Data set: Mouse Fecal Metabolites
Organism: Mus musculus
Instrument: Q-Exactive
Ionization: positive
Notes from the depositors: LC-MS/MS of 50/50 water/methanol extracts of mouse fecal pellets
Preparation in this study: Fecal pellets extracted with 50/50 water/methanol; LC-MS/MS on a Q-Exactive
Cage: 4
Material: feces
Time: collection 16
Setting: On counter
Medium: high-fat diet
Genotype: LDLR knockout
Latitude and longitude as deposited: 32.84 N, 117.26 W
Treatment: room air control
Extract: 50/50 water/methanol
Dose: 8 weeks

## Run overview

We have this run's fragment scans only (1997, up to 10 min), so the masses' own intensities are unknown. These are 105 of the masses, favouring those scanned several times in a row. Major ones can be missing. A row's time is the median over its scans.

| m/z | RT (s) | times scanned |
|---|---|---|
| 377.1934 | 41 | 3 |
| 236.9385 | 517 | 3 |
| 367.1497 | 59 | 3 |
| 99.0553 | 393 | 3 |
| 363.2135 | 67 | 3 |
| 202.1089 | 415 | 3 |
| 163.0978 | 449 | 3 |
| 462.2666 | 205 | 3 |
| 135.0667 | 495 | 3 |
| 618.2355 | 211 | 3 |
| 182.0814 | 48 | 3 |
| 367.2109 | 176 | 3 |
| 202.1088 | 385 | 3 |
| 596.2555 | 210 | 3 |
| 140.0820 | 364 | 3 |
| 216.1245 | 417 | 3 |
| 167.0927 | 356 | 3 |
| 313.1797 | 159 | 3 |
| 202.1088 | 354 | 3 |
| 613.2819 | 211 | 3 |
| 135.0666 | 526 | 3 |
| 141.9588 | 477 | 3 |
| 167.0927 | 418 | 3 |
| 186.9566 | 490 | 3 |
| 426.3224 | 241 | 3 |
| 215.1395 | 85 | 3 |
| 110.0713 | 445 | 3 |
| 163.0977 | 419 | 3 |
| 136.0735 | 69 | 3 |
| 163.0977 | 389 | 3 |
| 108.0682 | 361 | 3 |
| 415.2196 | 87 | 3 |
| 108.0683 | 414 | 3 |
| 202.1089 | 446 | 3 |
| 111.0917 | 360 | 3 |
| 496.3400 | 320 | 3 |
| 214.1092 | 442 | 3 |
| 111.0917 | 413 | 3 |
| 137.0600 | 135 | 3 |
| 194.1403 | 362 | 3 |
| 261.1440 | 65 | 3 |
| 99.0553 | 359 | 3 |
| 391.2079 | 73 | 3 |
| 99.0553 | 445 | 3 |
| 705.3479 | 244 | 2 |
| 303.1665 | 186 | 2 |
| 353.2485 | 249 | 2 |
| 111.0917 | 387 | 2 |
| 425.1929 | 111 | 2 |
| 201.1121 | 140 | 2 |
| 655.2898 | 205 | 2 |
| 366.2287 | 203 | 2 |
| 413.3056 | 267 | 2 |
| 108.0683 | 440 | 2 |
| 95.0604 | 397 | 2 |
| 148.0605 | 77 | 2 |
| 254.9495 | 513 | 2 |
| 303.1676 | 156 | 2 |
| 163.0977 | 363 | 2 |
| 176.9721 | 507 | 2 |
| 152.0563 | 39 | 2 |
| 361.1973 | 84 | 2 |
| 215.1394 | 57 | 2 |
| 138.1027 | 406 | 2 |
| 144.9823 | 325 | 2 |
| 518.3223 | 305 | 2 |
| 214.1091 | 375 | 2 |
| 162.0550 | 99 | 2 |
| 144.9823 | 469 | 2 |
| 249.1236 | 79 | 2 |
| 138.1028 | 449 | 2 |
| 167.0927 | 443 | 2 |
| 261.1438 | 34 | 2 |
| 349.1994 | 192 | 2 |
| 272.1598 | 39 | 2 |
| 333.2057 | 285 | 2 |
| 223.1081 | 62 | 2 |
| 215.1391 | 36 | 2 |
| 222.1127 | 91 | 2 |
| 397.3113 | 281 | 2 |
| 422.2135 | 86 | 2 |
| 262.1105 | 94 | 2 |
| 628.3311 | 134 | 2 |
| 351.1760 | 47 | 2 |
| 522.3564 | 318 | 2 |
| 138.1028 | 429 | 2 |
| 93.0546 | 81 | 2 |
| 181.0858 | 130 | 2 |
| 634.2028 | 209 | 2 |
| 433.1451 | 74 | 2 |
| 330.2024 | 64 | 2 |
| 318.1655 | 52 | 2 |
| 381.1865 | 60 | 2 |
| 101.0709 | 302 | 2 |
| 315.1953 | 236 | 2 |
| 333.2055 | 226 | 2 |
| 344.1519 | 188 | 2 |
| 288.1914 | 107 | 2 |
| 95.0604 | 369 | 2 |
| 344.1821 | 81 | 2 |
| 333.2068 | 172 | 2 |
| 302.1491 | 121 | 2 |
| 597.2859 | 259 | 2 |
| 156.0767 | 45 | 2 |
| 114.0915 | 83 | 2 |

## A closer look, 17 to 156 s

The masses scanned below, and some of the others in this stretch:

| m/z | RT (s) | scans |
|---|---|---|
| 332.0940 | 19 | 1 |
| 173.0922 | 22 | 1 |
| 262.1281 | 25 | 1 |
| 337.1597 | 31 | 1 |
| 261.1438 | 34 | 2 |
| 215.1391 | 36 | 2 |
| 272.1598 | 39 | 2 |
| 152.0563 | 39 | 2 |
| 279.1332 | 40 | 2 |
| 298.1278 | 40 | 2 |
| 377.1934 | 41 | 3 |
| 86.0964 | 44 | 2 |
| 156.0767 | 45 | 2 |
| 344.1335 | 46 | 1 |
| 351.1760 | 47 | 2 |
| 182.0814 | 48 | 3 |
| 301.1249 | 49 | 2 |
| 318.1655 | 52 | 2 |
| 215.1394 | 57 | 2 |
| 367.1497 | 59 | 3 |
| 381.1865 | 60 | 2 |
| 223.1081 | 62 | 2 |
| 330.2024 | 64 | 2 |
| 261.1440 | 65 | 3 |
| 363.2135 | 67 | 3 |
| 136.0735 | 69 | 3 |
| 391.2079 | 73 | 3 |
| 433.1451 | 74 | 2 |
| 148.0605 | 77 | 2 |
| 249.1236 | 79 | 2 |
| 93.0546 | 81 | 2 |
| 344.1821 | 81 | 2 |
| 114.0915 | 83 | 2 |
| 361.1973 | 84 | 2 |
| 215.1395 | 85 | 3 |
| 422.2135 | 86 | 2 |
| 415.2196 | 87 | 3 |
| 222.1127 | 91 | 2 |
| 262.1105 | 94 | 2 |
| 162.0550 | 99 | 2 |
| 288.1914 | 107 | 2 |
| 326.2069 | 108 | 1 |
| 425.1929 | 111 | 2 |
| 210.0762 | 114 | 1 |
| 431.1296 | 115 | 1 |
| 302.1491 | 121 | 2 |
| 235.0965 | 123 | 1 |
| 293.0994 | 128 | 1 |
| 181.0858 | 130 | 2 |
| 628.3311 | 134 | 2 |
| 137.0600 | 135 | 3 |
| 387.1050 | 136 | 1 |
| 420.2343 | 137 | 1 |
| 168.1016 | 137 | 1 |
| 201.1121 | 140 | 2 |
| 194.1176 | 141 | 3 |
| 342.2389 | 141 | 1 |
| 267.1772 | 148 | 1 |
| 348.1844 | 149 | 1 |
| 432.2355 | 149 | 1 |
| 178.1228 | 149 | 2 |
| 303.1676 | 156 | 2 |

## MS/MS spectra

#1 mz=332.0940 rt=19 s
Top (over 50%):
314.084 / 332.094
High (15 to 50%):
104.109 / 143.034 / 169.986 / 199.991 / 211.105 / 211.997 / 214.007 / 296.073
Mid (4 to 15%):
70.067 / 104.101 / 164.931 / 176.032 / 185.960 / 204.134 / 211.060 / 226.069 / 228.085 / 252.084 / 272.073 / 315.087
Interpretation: N-acetylneuraminate, CC(=O)NC1C(O)CC(O)(C(=O)O)OC1C(O)C(O)CO or a close isomer (C11H19NO9, [M+Na]+).
Peak formulas, by exact mass:
- 332.094 = C11H19NNaO9+ precursor
- 314.084 = C11H17NNaO8+
- 272.073 = C9H15NNaO7+
- 252.084 = C10H15NNaO5+
- 228.085 = C8H15NNaO5+
- 226.069 = C8H13NNaO5+
- 211.060 = C10H11O5+
- 143.034 = C6H7O4+
Chance of each structure for C11H19NO9 [M+Na]+:
- 0.13 N-acetylneuraminate, CC(=O)NC1C(O)CC(O)(C(=O)O)OC1C(O)C(O)CO
- 0.87 not listed

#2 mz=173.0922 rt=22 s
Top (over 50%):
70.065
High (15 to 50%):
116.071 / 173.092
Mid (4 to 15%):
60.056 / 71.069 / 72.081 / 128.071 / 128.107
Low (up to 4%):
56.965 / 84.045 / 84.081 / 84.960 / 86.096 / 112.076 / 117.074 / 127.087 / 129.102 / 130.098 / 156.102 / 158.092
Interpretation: Glycyl-L-proline, NCC(=O)N1CCCC1C(=O)O or a close isomer (C7H12N2O3, [M+H]+).
Peak formulas, by exact mass:
- 173.092 = C7H13N2O3+ precursor
- 128.071 = C6H10NO2+
- 116.071 = C5H10NO2+
- 72.081 = C4H10N+
- 70.065 = C4H8N+

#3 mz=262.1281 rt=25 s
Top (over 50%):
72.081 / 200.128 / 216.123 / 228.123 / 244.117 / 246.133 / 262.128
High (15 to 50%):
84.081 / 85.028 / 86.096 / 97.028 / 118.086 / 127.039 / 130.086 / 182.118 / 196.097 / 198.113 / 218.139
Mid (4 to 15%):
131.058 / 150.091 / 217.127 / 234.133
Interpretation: Ion formula C11H20NO6+; adduct and structure open.
Peak formulas, by exact mass:
- 262.128 = C11H20NO6+ precursor
- 244.117 = C11H18NO5+
- 234.133 = C10H20NO5+
- 218.139 = C10H20NO4+
- 216.123 = C10H18NO4+
- 200.128 = C10H18NO3+
- 198.113 = C10H16NO3+
- 196.097 = C10H14NO3+
- 182.118 = C10H16NO2+
- 150.091 = C9H12NO+
- 130.086 = C6H12NO2+
- 127.039 = C6H7O3+
- 118.086 = C5H12NO2+
- 97.028 = C5H5O2+
- 86.096 = C5H12N+
- 85.028 = C4H5O2+
- 84.081 = C5H10N+
- 72.081 = C4H10N+
Chance of each structure for C11H21NO7 [M+H-H2O]+:
- 0.10 N-(1-Deoxy-1-fructosyl)valine, CC(C)C(NCC1(O)OC(CO)C(O)C1O)C(=O)O
- 0.06 CC(C)C(NCC(=O)C(O)C(O)C(O)CO)C(=O)O
- 0.03 Fructosyl valine, CC(C)C(NC1(CO)OC(CO)C(O)C1O)C(=O)O
- 0.81 not listed

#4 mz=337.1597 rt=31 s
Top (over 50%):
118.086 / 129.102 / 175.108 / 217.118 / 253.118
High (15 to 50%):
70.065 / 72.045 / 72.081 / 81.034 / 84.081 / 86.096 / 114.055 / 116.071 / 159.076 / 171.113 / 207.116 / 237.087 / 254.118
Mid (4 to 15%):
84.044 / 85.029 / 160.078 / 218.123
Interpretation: C13H25N2O8+; most likely C13H24N2O8 as [M+H]+. No structure assigned.
Peak formulas, by exact mass:
- 253.118 = C12H17N2O4+
- 237.087 = C11H13N2O4+
- 217.118 = C9H17N2O4+
- 175.108 = C7H15N2O3+
- 171.113 = C8H15N2O2+
- 159.076 = C6H11N2O3+
- 129.102 = C6H13N2O+
- 118.086 = C5H12NO2+
- 116.071 = C5H10NO2+
- 114.055 = C5H8NO2+
- 86.096 = C5H12N+
- 85.029 = C4H5O2+
- 84.081 = C5H10N+
- 84.044 = C4H6NO+
- 81.034 = C5H5O+
- 72.081 = C4H10N+
- 72.045 = C3H6NO+
- 70.065 = C4H8N+
Chance of each structure for C13H24N2O8 [M+H]+:
- 0.08 CC(C)C(NC(=O)CNC1OC(CO)C(O)C(O)C1O)C(=O)O (in silico)
- 0.03 CC(C)C(NC(=O)CNC(C=O)C(O)C(O)C(O)CO)C(=O)O (in silico)
- 0.03 CC(C)C(NC(=O)CNC1C(O)OC(CO)C(O)C1O)C(=O)O (in silico)
- 0.86 not listed

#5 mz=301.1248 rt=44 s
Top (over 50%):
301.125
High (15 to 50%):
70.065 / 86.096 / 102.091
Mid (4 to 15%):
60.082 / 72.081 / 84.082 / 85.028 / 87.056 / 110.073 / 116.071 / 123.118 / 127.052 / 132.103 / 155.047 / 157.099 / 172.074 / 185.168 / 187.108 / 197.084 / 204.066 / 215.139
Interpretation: Small ions: 87.056 C3H7N2O+, 86.096 C5H12N+, 85.028 C4H5O2+, 84.082 C5H10N+, 72.081 C4H10N+, 70.065 C4H8N+, 60.082 C3H10N+. Possible markers: 86.096 (leucine or isoleucine immonium), 85.028 (the acylcarnitine marker), 84.082 (lysine or pipecolate immonium).

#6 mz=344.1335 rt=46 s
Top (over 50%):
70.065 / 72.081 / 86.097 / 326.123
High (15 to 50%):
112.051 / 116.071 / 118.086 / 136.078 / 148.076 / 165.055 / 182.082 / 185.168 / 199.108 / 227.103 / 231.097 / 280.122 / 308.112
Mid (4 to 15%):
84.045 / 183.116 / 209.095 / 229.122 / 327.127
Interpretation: Likely N-Fructosyl tyrosine, O=C(O)C(Cc1ccc(O)cc1)NCC1(O)OC(CO)C(O)C1O or a close isomer (C15H21NO8, [M+H]+). Class: Carboxylic acids and derivatives.
Peak formulas, by exact mass:
- 326.123 = C15H20NO7+
- 308.112 = C15H18NO6+
- 183.116 = C14H15+
- 182.082 = C9H12NO3+
- 165.055 = C9H9O3+
- 148.076 = C9H10NO+
- 118.086 = C5H12NO2+
- 116.071 = C5H10NO2+
- 86.097 = C5H12N+
- 84.045 = C4H6NO+
- 72.081 = C4H10N+
- 70.065 = C4H8N+
Chance of each structure for C15H21NO8 [M+H]+:
- 0.23 N-Fructosyl tyrosine, O=C(O)C(Cc1ccc(O)cc1)NCC1(O)OC(CO)C(O)C1O
- 0.08 N-(1-deoxy-fructopyranos-1-yl)-tyrosine betaine, O=C(O)C(Cc1ccc(O)cc1)NCC1(O)OCC(O)C(O)C1O
- 0.04 O=C(O)C(Cc1ccc(O)cc1)NCC(=O)C(O)C(O)C(O)CO
- 0.03 NC(Cc1ccc(O)cc1)C(=O)OCC1(O)OC(CO)C(O)C1O
- 0.62 not listed

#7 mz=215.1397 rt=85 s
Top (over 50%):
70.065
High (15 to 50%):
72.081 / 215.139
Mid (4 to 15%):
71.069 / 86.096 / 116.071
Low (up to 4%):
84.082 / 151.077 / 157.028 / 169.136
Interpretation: [M+H]+ of H-Pro-Val-OH (C10H18N2O3); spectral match. CC(C)C(NC(=O)C1CCCN1)C(=O)O.
Peak formulas, by exact mass:
- 215.139 = C10H19N2O3+ precursor
- 116.071 = C5H10NO2+ from *NC(C(=O)O)C(C)C
- 86.096 = C5H12N+
- 84.082 = C5H10N+
- 72.081 = C4H10N+ valine immonium
- 70.065 = C4H8N+ pyrrolinium (proline/pyrrolidine immonium)

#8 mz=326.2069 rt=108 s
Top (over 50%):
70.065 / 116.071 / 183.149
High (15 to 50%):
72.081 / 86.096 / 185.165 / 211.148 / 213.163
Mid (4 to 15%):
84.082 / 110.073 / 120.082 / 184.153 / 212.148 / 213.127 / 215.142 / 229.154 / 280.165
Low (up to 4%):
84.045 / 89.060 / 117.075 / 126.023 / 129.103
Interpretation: C16H28N3O4+; most likely C16H27N3O4 as [M+H]+. No structure assigned.
Peak formulas, by exact mass:
- 280.165 = C14H22N3O3+
- 229.154 = C11H21N2O3+
- 213.127 = C15H17O+
- 185.165 = C10H21N2O+
- 183.149 = C10H19N2O+
- 116.071 = C5H10NO2+
- 86.096 = C5H12N+
- 84.082 = C5H10N+
- 72.081 = C4H10N+
- 70.065 = C4H8N+
Chance of each structure for C16H27N3O4 [M+H]+:
- 0.21 Pro-Leu-Pro, CC(C)CC(NC(=O)C1CCCN1)C(=O)N1CCCC1C(=O)O
- 0.18 Pro-Ile-Pro, CCC(C)C(NC(=O)C1CCCN1)C(=O)N1CCCC1C(=O)O
- 0.61 not listed

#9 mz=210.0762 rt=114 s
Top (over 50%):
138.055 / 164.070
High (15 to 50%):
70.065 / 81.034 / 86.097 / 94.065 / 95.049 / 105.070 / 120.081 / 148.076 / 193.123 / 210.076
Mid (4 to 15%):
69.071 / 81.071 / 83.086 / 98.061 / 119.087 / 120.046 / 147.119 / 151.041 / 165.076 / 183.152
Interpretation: C10H12NO4+; most likely C10H11NO4 as [M+H]+. No structure assigned.
Peak formulas, by exact mass:
- 210.076 = C10H12NO4+ precursor
- 164.070 = C9H10NO2+
- 148.076 = C9H10NO+
- 138.055 = C7H8NO2+
- 120.081 = C8H10N+
- 105.070 = C8H9+
- 98.061 = C5H8NO+
- 95.049 = C6H7O+
- 94.065 = C6H8N+
- 81.071 = C6H9+
- 81.034 = C5H5O+
- 70.065 = C4H8N+
- 69.071 = C5H9+
Chance of each structure for C10H11NO4 [M+H]+:
- 0.45 4-(2-hydroxypropanoylamino)benzoic acid, CC(O)C(=O)Nc1ccc(C(=O)O)cc1
- 0.55 not listed

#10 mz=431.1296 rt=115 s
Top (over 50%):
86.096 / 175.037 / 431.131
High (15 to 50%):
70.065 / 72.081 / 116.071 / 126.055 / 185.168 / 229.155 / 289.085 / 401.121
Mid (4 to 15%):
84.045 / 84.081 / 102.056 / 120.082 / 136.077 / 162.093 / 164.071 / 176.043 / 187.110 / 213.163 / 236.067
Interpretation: Small ions: 126.055 C6H8NO2+, 116.071 C5H10NO2+, 86.096 C5H12N+, 84.081 C5H10N+, 84.045 C4H6NO+, 72.081 C4H10N+, 70.065 C4H8N+. Possible markers: 86.096 (leucine or isoleucine immonium), 70.065 (proline immonium).

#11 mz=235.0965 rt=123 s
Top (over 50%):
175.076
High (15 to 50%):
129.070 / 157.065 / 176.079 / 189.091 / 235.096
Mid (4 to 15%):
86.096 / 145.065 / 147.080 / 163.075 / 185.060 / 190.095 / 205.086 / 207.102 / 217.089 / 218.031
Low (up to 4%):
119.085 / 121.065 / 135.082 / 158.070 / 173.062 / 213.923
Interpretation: Ion formula C13H15O4+; adduct and structure open.
Peak formulas, by exact mass:
- 235.096 = C13H15O4+ precursor
- 207.102 = C12H15O3+
- 205.086 = C12H13O3+
- 189.091 = C12H13O2+
- 185.060 = C12H9O2+
- 175.076 = C11H11O2+
- 163.075 = C10H11O2+
- 157.065 = C11H9O+
- 147.080 = C10H11O+
- 145.065 = C10H9O+
- 129.070 = C10H9+

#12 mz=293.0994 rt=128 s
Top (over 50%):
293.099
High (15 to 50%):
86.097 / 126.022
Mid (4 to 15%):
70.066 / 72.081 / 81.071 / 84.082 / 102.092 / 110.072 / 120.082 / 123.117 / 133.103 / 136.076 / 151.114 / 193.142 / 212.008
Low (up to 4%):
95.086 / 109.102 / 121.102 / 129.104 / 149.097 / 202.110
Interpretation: Small ions: 136.076 C8H10NO+, 123.117 C9H15+, 109.102 C8H13+, 95.086 C7H11+, 86.097 C5H12N+, 84.082 C5H10N+, 81.071 C6H9+, 72.081 C4H10N+, 70.066 C4H8N+. Possible markers: 136.076 (tyrosine immonium), 86.097 (leucine or isoleucine immonium), 84.082 (lysine or pipecolate immonium).

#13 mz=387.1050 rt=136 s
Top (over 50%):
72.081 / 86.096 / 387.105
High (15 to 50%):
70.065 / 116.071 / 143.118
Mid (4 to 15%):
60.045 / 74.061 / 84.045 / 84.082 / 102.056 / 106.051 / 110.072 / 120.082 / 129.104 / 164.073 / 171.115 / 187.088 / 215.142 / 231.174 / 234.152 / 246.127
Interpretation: Small ions: 116.071 C5H10NO2+, 106.051 C3H8NO3+, 102.056 C4H8NO2+, 86.096 C5H12N+, 84.082 C5H10N+, 84.045 C4H6NO+, 74.061 C3H8NO+, 72.081 C4H10N+, 70.065 C4H8N+, 60.045 C2H6NO+. Possible markers: 86.096 (leucine or isoleucine immonium), 70.065 (proline immonium).

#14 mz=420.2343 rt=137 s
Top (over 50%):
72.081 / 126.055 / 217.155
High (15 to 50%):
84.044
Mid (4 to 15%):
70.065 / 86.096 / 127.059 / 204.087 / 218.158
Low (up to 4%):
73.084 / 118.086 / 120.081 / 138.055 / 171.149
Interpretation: Best ion formula, uncertain: C18H34N3O8+.
Peak formulas, by exact mass:
- 217.155 = C10H21N2O3+
- 204.087 = C8H14NO5+
- 126.055 = C6H8NO2+
- 86.096 = C5H12N+
- 84.044 = C4H6NO+
- 72.081 = C4H10N+
- 70.065 = C4H8N+

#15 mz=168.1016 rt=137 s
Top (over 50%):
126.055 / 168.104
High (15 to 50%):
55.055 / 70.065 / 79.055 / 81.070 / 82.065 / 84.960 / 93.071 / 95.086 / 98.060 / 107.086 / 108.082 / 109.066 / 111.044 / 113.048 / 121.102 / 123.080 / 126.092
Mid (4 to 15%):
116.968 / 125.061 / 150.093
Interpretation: Neutral losses: C2H2O to 126.092, C3H6 to 126.055, CH3NO to 123.080, C2H5NO2 to 93.071. Candidate ion formulas, none certain: C9H14NO2+ 0.85. If right, neutral C9H13NO2, [M+H]+. Assuming C9H14NO2+: assigned product ions: 126.092 C7H12NO+, 126.055 C6H8NO2+, 123.080 C8H11O+, 111.044 C6H7O2+, 107.086 C8H11+, 98.060 C5H8NO+, 95.086 C7H11+, 93.071 C7H9+, 82.065 C5H8N+, 81.070 C6H9+, 79.055 C6H7+, 70.065 C4H8N+, 55.055 C4H7+.

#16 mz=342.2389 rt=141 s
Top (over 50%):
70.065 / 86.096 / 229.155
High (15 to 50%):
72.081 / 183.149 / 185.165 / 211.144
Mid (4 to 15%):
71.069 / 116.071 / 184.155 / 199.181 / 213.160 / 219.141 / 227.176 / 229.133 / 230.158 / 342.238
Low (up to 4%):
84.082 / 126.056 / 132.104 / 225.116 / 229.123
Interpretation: C17H31N3O4, [M+H]+: diprotin A or an isomer (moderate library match). C(N)(C(=O)N1CCCC1C(=O)NC(C(=O)O)C(C)CC)C(C)CC.
Peak formulas, by exact mass:
- 342.238 = C17H32N3O4+ precursor
- 229.155 = C11H21N2O3+
- 211.144 = C11H19N2O2+
- 183.149 = C10H19N2O+
- 116.071 = C5H10NO2+
- 86.096 = C5H12N+
- 84.082 = C5H10N+
- 72.081 = C4H10N+
- 70.065 = C4H8N+

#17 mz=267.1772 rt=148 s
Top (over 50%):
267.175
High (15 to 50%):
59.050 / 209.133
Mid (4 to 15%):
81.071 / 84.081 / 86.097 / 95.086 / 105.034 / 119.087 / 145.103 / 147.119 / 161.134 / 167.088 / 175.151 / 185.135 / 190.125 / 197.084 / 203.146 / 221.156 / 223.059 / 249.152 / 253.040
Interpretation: Small ions: 95.086 C7H11+, 81.071 C6H9+, 59.050 C3H7O+.

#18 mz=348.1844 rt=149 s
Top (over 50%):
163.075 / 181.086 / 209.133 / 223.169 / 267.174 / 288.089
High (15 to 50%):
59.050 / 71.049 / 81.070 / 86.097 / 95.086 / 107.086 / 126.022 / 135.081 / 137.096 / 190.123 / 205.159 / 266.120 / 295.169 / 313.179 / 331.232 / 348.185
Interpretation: C16H30NO5S+; most likely C16H29NO5S as [M+H]+. No structure assigned. This scan alone may not settle the call.
Peak formulas, by exact mass:
- 348.185 = C16H30NO5S+ precursor
- 266.120 = C14H20NO2S+
- 223.169 = C14H23O2+
- 205.159 = C14H21O+
- 190.123 = C12H16NO+
- 181.086 = C10H13O3+
- 163.075 = C10H11O2+
- 137.096 = C9H13O+
- 135.081 = C9H11O+
- 126.022 = C2H8NO3S+
- 107.086 = C8H11+
- 95.086 = C7H11+
- 86.097 = C5H12N+
- 81.070 = C6H9+
- 71.049 = C4H7O+
- 59.050 = C3H7O+

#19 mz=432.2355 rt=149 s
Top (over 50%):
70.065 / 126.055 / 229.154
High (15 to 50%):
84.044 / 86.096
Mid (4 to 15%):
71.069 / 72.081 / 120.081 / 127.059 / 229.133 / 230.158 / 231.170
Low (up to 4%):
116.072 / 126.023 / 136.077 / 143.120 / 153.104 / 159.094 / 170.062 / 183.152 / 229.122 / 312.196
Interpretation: Neutral losses: C8H13NO5 to 229.154. Small ions: 120.081 C8H10N+, 86.096 C5H12N+, 84.044 C4H6NO+, 72.081 C4H10N+, 70.065 C4H8N+. Possible markers: 86.096 (leucine or isoleucine immonium), 84.044 (glutamate or glutamine fragment), 70.065 (proline immonium).

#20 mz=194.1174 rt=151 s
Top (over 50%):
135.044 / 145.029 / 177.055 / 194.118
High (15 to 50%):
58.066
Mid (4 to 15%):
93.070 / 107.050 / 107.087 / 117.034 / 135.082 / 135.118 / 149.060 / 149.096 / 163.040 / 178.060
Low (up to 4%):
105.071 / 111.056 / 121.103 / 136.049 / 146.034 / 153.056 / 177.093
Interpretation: Ion formula C11H16NO2+; adduct and structure open. This scan alone may not settle the call.

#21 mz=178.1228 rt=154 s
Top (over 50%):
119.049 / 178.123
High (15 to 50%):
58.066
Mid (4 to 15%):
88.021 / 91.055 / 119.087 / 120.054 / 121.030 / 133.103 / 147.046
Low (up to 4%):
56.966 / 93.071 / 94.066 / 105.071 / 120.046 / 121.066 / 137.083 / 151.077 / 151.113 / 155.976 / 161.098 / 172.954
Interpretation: C11H16NO+; most likely C11H15NO as [M+H]+. No structure assigned. This scan alone may not settle the call.
Peak formulas, by exact mass:
- 178.123 = C11H16NO+ precursor
- 119.049 = C8H7O+
- 105.071 = C8H9+
- 94.066 = C6H8N+
- 91.055 = C7H7+
- 58.066 = C3H8N+

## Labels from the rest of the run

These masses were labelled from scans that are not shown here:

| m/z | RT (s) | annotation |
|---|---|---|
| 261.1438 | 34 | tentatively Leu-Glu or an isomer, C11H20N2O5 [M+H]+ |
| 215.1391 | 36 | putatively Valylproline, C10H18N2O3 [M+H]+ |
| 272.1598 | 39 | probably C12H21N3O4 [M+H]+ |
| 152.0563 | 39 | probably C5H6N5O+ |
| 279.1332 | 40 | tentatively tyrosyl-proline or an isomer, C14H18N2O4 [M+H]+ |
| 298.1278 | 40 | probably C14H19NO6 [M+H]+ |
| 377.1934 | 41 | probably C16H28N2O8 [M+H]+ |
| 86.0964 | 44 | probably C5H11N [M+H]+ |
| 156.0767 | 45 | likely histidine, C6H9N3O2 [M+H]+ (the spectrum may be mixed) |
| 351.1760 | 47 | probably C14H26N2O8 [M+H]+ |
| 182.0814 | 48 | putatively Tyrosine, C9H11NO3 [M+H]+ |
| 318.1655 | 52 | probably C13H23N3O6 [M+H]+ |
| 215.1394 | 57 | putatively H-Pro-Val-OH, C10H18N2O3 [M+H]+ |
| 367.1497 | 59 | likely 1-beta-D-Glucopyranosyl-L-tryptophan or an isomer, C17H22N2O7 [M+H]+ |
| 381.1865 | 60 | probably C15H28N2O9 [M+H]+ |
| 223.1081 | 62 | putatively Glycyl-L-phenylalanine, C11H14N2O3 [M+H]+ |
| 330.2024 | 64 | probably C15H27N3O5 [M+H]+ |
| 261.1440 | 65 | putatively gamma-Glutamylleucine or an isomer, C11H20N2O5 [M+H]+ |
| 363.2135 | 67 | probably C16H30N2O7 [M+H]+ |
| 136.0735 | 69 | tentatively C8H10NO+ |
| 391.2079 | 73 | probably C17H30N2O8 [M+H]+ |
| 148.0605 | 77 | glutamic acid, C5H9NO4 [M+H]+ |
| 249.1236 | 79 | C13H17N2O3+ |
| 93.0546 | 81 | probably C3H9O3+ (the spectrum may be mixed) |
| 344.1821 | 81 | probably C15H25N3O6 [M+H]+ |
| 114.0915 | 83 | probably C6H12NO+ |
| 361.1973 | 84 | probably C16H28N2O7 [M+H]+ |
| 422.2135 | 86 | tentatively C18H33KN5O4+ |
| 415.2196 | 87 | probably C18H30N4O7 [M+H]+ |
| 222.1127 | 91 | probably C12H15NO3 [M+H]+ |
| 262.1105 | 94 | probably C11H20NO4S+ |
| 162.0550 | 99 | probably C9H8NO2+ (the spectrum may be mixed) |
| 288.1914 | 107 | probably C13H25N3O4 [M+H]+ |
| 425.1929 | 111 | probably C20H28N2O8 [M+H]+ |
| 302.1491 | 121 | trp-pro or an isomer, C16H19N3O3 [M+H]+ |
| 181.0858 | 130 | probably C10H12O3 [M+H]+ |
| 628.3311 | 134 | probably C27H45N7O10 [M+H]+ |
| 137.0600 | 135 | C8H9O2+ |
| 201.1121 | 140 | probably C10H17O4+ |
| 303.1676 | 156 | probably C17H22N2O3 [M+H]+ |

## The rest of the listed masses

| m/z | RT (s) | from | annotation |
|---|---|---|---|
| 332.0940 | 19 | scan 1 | N-acetylneuraminate or an isomer, C11H19NO9 [M+Na]+ |
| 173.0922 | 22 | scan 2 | Glycyl-L-proline or an isomer, C7H12N2O3 [M+H]+ |
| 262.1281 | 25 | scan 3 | C11H20NO6+ |
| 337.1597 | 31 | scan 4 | probably C13H24N2O8 [M+H]+ |
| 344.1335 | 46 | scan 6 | likely N-Fructosyl tyrosine or an isomer, C15H21NO8 [M+H]+ |
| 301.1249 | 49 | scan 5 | unknown |
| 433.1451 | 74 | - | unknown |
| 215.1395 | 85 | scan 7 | putatively H-Pro-Val-OH, C10H18N2O3 [M+H]+ |
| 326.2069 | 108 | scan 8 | probably C16H27N3O4 [M+H]+ |
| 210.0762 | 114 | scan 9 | probably C10H11NO4 [M+H]+ |
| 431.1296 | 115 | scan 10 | unknown |
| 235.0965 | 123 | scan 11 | C13H15O4+ |
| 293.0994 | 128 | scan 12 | unknown |
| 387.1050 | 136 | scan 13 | unknown |
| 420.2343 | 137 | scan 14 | tentatively C18H34N3O8+ |
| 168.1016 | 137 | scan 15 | unknown |
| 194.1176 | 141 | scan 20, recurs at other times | probably C11H16NO2+ (perhaps background, or a peak's tail) |
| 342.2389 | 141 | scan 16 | tentatively diprotin A or an isomer, C17H31N3O4 [M+H]+ |
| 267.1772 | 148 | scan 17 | unknown |
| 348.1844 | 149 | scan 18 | probably C16H29NO5S [M+H]+ |
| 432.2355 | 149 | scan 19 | unknown |
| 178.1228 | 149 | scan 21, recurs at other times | probably C11H15NO [M+H]+ (perhaps background, or a peak's tail) |